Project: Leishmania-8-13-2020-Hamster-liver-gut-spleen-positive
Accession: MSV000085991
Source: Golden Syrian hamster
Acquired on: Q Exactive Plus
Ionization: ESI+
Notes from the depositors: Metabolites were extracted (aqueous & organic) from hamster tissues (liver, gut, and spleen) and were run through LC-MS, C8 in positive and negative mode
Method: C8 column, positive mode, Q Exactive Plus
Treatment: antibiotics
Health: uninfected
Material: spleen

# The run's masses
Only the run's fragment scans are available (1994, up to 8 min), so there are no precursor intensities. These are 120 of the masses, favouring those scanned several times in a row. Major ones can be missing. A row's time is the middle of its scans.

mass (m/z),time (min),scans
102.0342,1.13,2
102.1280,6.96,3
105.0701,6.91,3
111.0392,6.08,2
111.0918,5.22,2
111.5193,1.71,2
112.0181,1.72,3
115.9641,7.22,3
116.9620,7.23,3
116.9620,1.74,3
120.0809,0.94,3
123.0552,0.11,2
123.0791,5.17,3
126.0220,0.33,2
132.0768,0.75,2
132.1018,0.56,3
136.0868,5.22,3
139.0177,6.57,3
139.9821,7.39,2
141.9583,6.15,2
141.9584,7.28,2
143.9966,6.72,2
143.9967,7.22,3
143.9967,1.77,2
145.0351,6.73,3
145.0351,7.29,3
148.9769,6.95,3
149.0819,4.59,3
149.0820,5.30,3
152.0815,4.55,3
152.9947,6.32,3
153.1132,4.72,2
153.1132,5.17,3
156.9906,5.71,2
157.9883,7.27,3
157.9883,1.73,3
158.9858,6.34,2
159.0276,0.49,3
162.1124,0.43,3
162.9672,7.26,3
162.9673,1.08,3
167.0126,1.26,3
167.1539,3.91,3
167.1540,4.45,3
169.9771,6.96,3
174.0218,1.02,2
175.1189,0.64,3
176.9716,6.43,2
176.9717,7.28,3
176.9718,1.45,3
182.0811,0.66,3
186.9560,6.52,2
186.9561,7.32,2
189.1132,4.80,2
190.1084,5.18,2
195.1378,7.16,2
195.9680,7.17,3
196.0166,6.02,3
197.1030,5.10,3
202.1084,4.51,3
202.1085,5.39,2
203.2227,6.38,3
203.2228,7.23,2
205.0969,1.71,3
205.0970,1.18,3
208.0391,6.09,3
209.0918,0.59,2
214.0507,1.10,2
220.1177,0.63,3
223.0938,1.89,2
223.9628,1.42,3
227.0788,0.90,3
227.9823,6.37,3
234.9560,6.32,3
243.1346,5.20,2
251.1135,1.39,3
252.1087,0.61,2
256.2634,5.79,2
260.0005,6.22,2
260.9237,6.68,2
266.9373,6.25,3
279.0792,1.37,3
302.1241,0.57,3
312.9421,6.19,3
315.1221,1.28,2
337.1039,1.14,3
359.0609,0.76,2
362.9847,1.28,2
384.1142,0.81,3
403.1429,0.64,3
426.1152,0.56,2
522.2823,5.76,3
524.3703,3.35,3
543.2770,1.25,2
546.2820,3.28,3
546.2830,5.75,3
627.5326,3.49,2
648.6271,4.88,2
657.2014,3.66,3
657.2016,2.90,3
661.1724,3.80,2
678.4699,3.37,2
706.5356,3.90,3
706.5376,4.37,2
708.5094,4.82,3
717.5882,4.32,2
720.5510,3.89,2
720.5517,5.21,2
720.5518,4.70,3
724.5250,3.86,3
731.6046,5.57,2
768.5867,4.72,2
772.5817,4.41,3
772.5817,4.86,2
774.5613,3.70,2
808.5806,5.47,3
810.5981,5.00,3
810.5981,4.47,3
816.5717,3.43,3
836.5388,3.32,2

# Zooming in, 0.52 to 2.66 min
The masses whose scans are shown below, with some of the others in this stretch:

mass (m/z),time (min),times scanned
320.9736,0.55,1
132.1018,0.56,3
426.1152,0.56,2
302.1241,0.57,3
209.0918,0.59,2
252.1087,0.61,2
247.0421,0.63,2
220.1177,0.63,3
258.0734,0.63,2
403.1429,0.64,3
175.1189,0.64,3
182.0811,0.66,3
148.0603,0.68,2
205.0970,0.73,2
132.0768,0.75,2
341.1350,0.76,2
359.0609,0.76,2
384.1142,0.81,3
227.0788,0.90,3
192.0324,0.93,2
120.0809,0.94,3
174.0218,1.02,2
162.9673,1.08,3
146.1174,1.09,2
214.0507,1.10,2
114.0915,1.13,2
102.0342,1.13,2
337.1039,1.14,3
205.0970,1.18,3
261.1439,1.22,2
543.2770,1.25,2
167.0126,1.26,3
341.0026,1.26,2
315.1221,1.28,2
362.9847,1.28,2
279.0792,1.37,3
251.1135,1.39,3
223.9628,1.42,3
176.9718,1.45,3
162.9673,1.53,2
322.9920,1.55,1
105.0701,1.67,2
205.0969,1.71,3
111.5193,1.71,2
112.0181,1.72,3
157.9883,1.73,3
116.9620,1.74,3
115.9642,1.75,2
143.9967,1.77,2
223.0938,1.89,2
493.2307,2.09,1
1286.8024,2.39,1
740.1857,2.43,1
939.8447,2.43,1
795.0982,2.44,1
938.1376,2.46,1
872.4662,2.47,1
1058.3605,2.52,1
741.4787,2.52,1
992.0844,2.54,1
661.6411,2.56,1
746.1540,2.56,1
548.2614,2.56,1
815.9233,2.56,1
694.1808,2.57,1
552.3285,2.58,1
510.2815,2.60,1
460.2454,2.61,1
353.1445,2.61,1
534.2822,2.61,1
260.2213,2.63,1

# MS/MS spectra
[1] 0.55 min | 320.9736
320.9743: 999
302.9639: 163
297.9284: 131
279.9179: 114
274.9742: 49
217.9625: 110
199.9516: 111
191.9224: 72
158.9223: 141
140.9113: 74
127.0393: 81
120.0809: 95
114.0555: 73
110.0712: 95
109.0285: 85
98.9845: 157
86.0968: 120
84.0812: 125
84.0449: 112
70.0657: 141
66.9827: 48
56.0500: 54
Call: Precursor loses H2O to 302.9639, C6H10O5 to 158.9223, C6H12O6 to 140.9113. Low-mass fragments fit 120.0809 C8H10N+, 86.0968 C5H12N+, 84.0812 C5H10N+, 84.0449 C4H6NO+, 70.0657 C4H8N+. Possible markers: 120.0809 (phenylalanine immonium), 86.0968 (leucine or isoleucine immonium), 84.0812 (lysine or pipecolate immonium). No formula scored well. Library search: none.

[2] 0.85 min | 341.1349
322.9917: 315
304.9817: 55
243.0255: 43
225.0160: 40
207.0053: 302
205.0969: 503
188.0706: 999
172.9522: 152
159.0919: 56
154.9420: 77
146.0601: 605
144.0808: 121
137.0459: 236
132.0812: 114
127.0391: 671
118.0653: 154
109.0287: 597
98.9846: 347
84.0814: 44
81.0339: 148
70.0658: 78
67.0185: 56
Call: Low-mass fragments fit 144.0808 C10H10N+, 132.0812 C9H10N+, 118.0653 C8H8N+, 109.0287 C6H5O2+, 81.0339 C5H5O+. No formula scored well. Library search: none.

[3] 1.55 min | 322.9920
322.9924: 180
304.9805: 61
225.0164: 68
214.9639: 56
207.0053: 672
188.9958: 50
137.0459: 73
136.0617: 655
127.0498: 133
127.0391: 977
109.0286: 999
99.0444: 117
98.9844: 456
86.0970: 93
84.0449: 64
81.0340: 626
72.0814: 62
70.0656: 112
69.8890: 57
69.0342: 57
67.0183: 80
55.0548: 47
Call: Low-mass fragments fit 127.0498 C5H7N2O2+, 99.0444 C5H7O2+, 86.0970 C5H12N+, 81.0340 C5H5O+, 70.0656 C4H8N+. No formula scored well. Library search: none.

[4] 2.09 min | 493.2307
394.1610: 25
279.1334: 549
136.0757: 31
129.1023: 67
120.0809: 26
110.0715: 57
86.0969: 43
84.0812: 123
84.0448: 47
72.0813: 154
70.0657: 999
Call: Low-mass fragments fit 110.0715 C5H8N3+, 84.0812 C5H10N+, 72.0813 C4H10N+, 70.0657 C4H8N+. Possible markers: 70.0657 (proline immonium). No formula scored well. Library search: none.

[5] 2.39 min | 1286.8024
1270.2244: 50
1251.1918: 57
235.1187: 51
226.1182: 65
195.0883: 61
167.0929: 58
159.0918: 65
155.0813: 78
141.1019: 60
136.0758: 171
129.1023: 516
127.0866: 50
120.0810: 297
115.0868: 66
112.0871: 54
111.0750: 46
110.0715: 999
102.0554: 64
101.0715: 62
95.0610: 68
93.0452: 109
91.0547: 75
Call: Low-mass fragments fit 120.0810 C8H10N+, 110.0715 C5H8N3+, 95.0610 C5H7N2+, 93.0452 C5H5N2+, 91.0547 C7H7+. Possible markers: 120.0810 (phenylalanine immonium), 110.0715 (histidine immonium). No formula scored well. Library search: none.

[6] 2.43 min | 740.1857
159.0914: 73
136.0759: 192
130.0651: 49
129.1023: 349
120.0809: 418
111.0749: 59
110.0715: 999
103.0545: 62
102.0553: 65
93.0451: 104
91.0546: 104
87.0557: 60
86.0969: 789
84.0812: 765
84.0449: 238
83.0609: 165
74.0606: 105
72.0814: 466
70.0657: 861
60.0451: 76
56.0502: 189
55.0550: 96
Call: Low-mass fragments fit 110.0715 C5H8N3+, 86.0969 C5H12N+, 84.0812 C5H10N+, 72.0814 C4H10N+, 70.0657 C4H8N+. Possible markers: 110.0715 (histidine immonium), 86.0969 (leucine or isoleucine immonium), 84.0812 (lysine or pipecolate immonium). No formula scored well. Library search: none.

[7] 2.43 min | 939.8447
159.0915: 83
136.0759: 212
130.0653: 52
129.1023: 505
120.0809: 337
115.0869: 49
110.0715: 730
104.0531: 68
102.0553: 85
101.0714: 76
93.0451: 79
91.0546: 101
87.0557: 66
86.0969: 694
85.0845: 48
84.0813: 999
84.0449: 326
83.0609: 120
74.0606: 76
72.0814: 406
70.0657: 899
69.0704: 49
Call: Low-mass fragments fit 110.0715 C5H8N3+, 86.0969 C5H12N+, 84.0813 C5H10N+, 72.0814 C4H10N+, 70.0657 C4H8N+. Possible markers: 110.0715 (histidine immonium), 86.0969 (leucine or isoleucine immonium), 84.0813 (lysine or pipecolate immonium). No formula scored well. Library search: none.

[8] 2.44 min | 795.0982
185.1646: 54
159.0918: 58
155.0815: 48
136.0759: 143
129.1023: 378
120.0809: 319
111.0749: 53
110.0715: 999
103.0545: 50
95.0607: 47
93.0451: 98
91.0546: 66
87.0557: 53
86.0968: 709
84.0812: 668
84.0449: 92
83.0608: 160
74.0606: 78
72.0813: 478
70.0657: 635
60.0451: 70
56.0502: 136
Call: Low-mass fragments fit 110.0715 C5H8N3+, 86.0968 C5H12N+, 84.0812 C5H10N+, 72.0813 C4H10N+, 70.0657 C4H8N+. Possible markers: 110.0715 (histidine immonium), 86.0968 (leucine or isoleucine immonium), 84.0812 (lysine or pipecolate immonium). No formula scored well. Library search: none.

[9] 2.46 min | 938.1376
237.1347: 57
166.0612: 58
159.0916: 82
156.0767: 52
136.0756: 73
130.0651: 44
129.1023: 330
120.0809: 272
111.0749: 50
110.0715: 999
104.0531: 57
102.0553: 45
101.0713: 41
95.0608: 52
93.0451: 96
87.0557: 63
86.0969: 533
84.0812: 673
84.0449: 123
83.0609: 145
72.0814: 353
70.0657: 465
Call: Low-mass fragments fit 110.0715 C5H8N3+, 86.0969 C5H12N+, 84.0812 C5H10N+, 72.0814 C4H10N+, 70.0657 C4H8N+. Possible markers: 110.0715 (histidine immonium), 86.0969 (leucine or isoleucine immonium), 84.0812 (lysine or pipecolate immonium). No formula scored well. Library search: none.

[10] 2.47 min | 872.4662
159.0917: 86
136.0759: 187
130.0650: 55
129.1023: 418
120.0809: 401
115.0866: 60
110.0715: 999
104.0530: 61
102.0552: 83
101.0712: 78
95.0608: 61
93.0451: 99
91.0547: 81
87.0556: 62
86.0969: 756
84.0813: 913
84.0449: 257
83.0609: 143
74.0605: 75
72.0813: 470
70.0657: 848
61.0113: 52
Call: Low-mass fragments fit 110.0715 C5H8N3+, 86.0969 C5H12N+, 84.0813 C5H10N+, 72.0813 C4H10N+, 70.0657 C4H8N+. Possible markers: 110.0715 (histidine immonium), 86.0969 (leucine or isoleucine immonium), 84.0813 (lysine or pipecolate immonium). No formula scored well. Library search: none.

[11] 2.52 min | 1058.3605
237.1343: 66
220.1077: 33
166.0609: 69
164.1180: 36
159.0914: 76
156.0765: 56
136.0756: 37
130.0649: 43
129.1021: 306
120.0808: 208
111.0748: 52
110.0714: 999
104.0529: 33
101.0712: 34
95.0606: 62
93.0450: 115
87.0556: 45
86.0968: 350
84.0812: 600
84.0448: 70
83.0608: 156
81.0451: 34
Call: Low-mass fragments fit 120.0808 C8H10N+, 110.0714 C5H8N3+, 86.0968 C5H12N+, 84.0812 C5H10N+, 83.0608 C4H7N2+. Possible markers: 120.0808 (phenylalanine immonium), 110.0714 (histidine immonium), 86.0968 (leucine or isoleucine immonium). No formula scored well. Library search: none.

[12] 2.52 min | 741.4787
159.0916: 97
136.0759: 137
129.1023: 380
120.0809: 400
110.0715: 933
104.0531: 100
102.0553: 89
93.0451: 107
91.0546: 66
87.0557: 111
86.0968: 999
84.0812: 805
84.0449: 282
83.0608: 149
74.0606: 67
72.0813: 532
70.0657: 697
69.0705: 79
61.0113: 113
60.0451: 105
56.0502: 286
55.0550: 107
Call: Low-mass fragments fit 110.0715 C5H8N3+, 86.0968 C5H12N+, 84.0812 C5H10N+, 72.0813 C4H10N+, 70.0657 C4H8N+. Possible markers: 110.0715 (histidine immonium), 86.0968 (leucine or isoleucine immonium), 84.0812 (lysine or pipecolate immonium). No formula scored well. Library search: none.

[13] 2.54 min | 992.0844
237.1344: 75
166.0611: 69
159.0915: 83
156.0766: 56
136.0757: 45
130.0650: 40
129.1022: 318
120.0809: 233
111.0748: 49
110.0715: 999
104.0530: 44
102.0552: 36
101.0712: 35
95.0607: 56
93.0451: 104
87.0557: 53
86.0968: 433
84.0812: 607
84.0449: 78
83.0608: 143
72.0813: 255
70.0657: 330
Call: Low-mass fragments fit 110.0715 C5H8N3+, 86.0968 C5H12N+, 84.0812 C5H10N+, 72.0813 C4H10N+, 70.0657 C4H8N+. Possible markers: 110.0715 (histidine immonium), 86.0968 (leucine or isoleucine immonium), 84.0812 (lysine or pipecolate immonium). No formula scored well. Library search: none.

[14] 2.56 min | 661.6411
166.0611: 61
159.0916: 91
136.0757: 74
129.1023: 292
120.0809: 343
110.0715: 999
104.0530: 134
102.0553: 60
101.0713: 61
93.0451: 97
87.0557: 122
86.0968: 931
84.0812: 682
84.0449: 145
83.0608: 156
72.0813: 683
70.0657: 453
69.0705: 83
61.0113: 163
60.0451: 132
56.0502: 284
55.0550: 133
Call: Low-mass fragments fit 110.0715 C5H8N3+, 86.0968 C5H12N+, 84.0812 C5H10N+, 72.0813 C4H10N+, 70.0657 C4H8N+. Possible markers: 110.0715 (histidine immonium), 86.0968 (leucine or isoleucine immonium), 84.0812 (lysine or pipecolate immonium). No formula scored well. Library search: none.

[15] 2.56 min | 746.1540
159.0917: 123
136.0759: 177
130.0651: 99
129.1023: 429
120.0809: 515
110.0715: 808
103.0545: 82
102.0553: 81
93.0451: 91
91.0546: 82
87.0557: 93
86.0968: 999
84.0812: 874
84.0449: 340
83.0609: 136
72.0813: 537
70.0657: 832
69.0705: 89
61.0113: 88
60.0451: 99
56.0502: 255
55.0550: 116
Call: Low-mass fragments fit 110.0715 C5H8N3+, 86.0968 C5H12N+, 84.0812 C5H10N+, 72.0813 C4H10N+, 70.0657 C4H8N+. Possible markers: 110.0715 (histidine immonium), 84.0812 (lysine or pipecolate immonium), 70.0657 (proline immonium). No formula scored well. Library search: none.

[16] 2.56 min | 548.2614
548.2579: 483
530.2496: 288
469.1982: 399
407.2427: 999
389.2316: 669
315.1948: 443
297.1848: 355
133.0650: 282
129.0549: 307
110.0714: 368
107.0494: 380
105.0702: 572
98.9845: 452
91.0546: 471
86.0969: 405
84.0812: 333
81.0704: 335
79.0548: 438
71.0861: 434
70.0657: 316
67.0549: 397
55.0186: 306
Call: Precursor loses C2H8NO4P to 407.2427. Best ion formula, uncertain: C25H43NO10P+. A better scan would help confirm this.

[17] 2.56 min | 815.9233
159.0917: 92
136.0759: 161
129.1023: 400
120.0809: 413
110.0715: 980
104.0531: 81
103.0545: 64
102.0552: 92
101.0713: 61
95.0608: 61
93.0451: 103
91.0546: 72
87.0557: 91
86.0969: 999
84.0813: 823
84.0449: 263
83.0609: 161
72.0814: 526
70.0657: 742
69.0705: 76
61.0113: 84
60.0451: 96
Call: Low-mass fragments fit 110.0715 C5H8N3+, 86.0969 C5H12N+, 84.0813 C5H10N+, 72.0814 C4H10N+, 70.0657 C4H8N+. Possible markers: 110.0715 (histidine immonium), 84.0813 (lysine or pipecolate immonium), 70.0657 (proline immonium). No formula scored well. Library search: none.

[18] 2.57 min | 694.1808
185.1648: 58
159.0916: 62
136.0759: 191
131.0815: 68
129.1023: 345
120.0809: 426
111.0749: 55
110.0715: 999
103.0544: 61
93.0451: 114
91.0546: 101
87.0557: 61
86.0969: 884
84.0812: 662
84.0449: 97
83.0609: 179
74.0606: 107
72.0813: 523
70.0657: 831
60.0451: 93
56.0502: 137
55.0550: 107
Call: Low-mass fragments fit 110.0715 C5H8N3+, 86.0969 C5H12N+, 84.0812 C5H10N+, 72.0813 C4H10N+, 70.0657 C4H8N+. Possible markers: 110.0715 (histidine immonium), 86.0969 (leucine or isoleucine immonium), 84.0812 (lysine or pipecolate immonium). No formula scored well. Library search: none.

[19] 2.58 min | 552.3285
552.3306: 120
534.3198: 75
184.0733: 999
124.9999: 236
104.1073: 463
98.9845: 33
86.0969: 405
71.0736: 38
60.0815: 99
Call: Peaks explained: 184.0733 C5H15NO4P+, 124.9999 C2H6O4P+, 104.1073 C5H14NO+, 86.0969 C5H12N+. A weak lead: LPC 18:2;O2, C26H50NO9P, [M+H]+.

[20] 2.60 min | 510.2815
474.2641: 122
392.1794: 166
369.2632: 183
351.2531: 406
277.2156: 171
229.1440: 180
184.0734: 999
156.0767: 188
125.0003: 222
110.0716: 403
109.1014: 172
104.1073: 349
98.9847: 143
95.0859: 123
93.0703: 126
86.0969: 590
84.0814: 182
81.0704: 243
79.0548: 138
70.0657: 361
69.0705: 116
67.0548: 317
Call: Precursor loses 2 H2O to 474.2641, C2H8NO4P to 369.2632. Best ion formula, uncertain: C23H45NO9P+. Another ion of the same compound would help confirm this.

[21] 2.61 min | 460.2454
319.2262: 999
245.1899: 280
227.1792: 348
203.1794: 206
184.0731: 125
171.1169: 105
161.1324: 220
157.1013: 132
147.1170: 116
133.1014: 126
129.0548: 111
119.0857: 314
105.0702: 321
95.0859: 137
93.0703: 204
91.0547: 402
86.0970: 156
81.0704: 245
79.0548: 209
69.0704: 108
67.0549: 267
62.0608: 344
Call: Assigned product ions: 319.2262 C20H31O3+, 227.1792 C17H23+, 119.0857 C9H11+, 105.0702 C8H9+, 91.0547 C7H7+, 62.0608 C2H8NO+. Best ion formula, uncertain: C22H39NO7P+.

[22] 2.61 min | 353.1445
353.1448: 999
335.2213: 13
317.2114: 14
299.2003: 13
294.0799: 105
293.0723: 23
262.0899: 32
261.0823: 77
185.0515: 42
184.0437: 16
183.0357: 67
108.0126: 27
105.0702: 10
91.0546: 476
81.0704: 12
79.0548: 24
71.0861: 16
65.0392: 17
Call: Fragment formulas: 261.0823 C18H14P+, 185.0515 C12H10P+, 183.0357 C12H8P+. Best structure, with high confidence: Benzyltriphenylphosphonium, c1ccc(C[P+](c2ccccc2)(c2ccccc2)c2ccccc2)cc1 (C25H22P, [M]+).

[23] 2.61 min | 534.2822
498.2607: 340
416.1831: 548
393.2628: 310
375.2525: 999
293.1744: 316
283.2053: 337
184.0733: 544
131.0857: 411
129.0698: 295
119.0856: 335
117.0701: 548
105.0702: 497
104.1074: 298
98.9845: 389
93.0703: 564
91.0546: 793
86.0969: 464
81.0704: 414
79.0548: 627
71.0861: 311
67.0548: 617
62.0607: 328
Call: Peaks explained: 375.2525 C23H35O4+, 91.0546 C7H7+. Best ion formula, uncertain: C25H45NO9P+.

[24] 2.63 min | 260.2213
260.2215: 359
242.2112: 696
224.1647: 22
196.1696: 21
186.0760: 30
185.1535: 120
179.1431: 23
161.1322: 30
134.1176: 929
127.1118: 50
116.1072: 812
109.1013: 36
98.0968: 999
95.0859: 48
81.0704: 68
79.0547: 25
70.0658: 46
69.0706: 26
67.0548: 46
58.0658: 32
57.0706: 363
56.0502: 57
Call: Precursor loses H2O to 242.2112. Assigned ions: 242.2112 C14H28NO2+, 185.1535 C11H21O2+, 134.1176 C6H16NO2+, 116.1072 C6H14NO+, 98.0968 C6H12N+, 57.0706 C4H9+. [M+H]+ of C14H29NO3; best candidate, uncertain: N,N-bis(2-hydroxypropyl)octanamide, CCCCCCCC(=O)N(CC(C)O)CC(C)O. Likely class: Fatty Acyls.
Ranked candidates for C14H29NO3 [M+H]+:
  N,N-bis(2-hydroxypropyl)octanamide, CCCCCCCC(=O)N(CC(C)O)CC(C)O, p=0.66
  other, p=0.34

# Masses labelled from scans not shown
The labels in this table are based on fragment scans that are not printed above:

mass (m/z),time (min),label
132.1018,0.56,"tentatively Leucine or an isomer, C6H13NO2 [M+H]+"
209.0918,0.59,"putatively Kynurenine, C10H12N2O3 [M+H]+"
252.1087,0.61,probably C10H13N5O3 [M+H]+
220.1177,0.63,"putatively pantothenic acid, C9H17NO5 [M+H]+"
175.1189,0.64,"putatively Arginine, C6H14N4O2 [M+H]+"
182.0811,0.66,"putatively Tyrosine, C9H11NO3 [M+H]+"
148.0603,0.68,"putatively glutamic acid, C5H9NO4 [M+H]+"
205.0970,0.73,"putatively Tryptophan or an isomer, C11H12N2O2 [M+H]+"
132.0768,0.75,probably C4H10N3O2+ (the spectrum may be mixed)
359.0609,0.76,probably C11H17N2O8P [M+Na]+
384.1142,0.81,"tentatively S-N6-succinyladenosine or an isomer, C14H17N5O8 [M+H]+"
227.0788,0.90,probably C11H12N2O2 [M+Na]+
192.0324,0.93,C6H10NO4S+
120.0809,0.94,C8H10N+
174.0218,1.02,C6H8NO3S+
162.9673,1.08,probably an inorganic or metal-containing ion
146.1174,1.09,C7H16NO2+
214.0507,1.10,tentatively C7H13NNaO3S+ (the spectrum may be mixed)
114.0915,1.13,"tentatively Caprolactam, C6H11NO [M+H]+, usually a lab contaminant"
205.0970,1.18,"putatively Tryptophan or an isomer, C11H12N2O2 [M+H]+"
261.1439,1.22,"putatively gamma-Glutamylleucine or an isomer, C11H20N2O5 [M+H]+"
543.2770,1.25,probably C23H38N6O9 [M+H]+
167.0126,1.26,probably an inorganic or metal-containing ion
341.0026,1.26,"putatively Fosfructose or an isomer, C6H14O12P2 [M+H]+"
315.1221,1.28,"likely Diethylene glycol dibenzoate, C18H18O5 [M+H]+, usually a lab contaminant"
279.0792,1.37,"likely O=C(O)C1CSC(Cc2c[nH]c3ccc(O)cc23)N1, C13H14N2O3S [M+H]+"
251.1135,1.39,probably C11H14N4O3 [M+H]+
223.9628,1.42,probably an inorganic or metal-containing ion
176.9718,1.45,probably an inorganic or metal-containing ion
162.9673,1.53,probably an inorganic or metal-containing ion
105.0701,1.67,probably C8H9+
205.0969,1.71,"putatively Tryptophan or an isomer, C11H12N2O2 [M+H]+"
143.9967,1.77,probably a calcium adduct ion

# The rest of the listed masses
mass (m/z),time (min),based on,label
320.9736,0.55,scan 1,unknown
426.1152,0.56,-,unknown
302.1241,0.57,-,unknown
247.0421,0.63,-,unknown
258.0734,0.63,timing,probably [M+K]+ of the molecule that gives 220.1177 (putatively pantothenic acid)
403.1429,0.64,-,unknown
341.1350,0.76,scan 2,unknown
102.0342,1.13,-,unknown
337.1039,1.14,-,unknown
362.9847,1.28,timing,probably [M+Na]+ of the molecule that gives 341.0026 (putatively Fosfructose or an isomer)
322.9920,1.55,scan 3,unknown
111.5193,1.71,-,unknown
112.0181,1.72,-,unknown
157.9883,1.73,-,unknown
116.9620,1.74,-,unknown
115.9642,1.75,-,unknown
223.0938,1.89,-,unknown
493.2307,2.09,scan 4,unknown
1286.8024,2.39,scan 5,unknown
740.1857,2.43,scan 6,unknown
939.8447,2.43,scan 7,unknown
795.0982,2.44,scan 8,unknown
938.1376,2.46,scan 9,unknown
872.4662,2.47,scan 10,unknown
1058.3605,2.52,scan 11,unknown
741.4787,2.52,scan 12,unknown
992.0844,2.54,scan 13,unknown
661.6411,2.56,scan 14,unknown
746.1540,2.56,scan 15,unknown
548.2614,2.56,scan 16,tentatively C25H43NO10P+
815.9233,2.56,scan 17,unknown
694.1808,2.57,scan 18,unknown
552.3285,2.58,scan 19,"tentatively LPC 18:2;O2, C26H50NO9P [M+H]+"
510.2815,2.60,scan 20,tentatively C23H45NO9P+
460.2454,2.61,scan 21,tentatively C22H39NO7P+
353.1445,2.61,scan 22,"likely Benzyltriphenylphosphonium, C25H22P [M]+, usually a lab contaminant"
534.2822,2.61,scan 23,tentatively C25H45NO9P+
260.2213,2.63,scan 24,"tentatively N,N-bis(2-hydroxypropyl)octanamide, C14H29NO3 [M+H]+, usually a lab contaminant"

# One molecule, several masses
- At 0.63 min, 2 masses probably come from one molecule, putatively pantothenic acid (C9H17NO5): 220.1177 [M+H]+ and 258.0734 [M+K]+.
- At 1.26 min, 2 masses probably come from one molecule, putatively Fosfructose or an isomer (C6H14O12P2): 341.0026 [M+H]+ and 362.9847 [M+Na]+.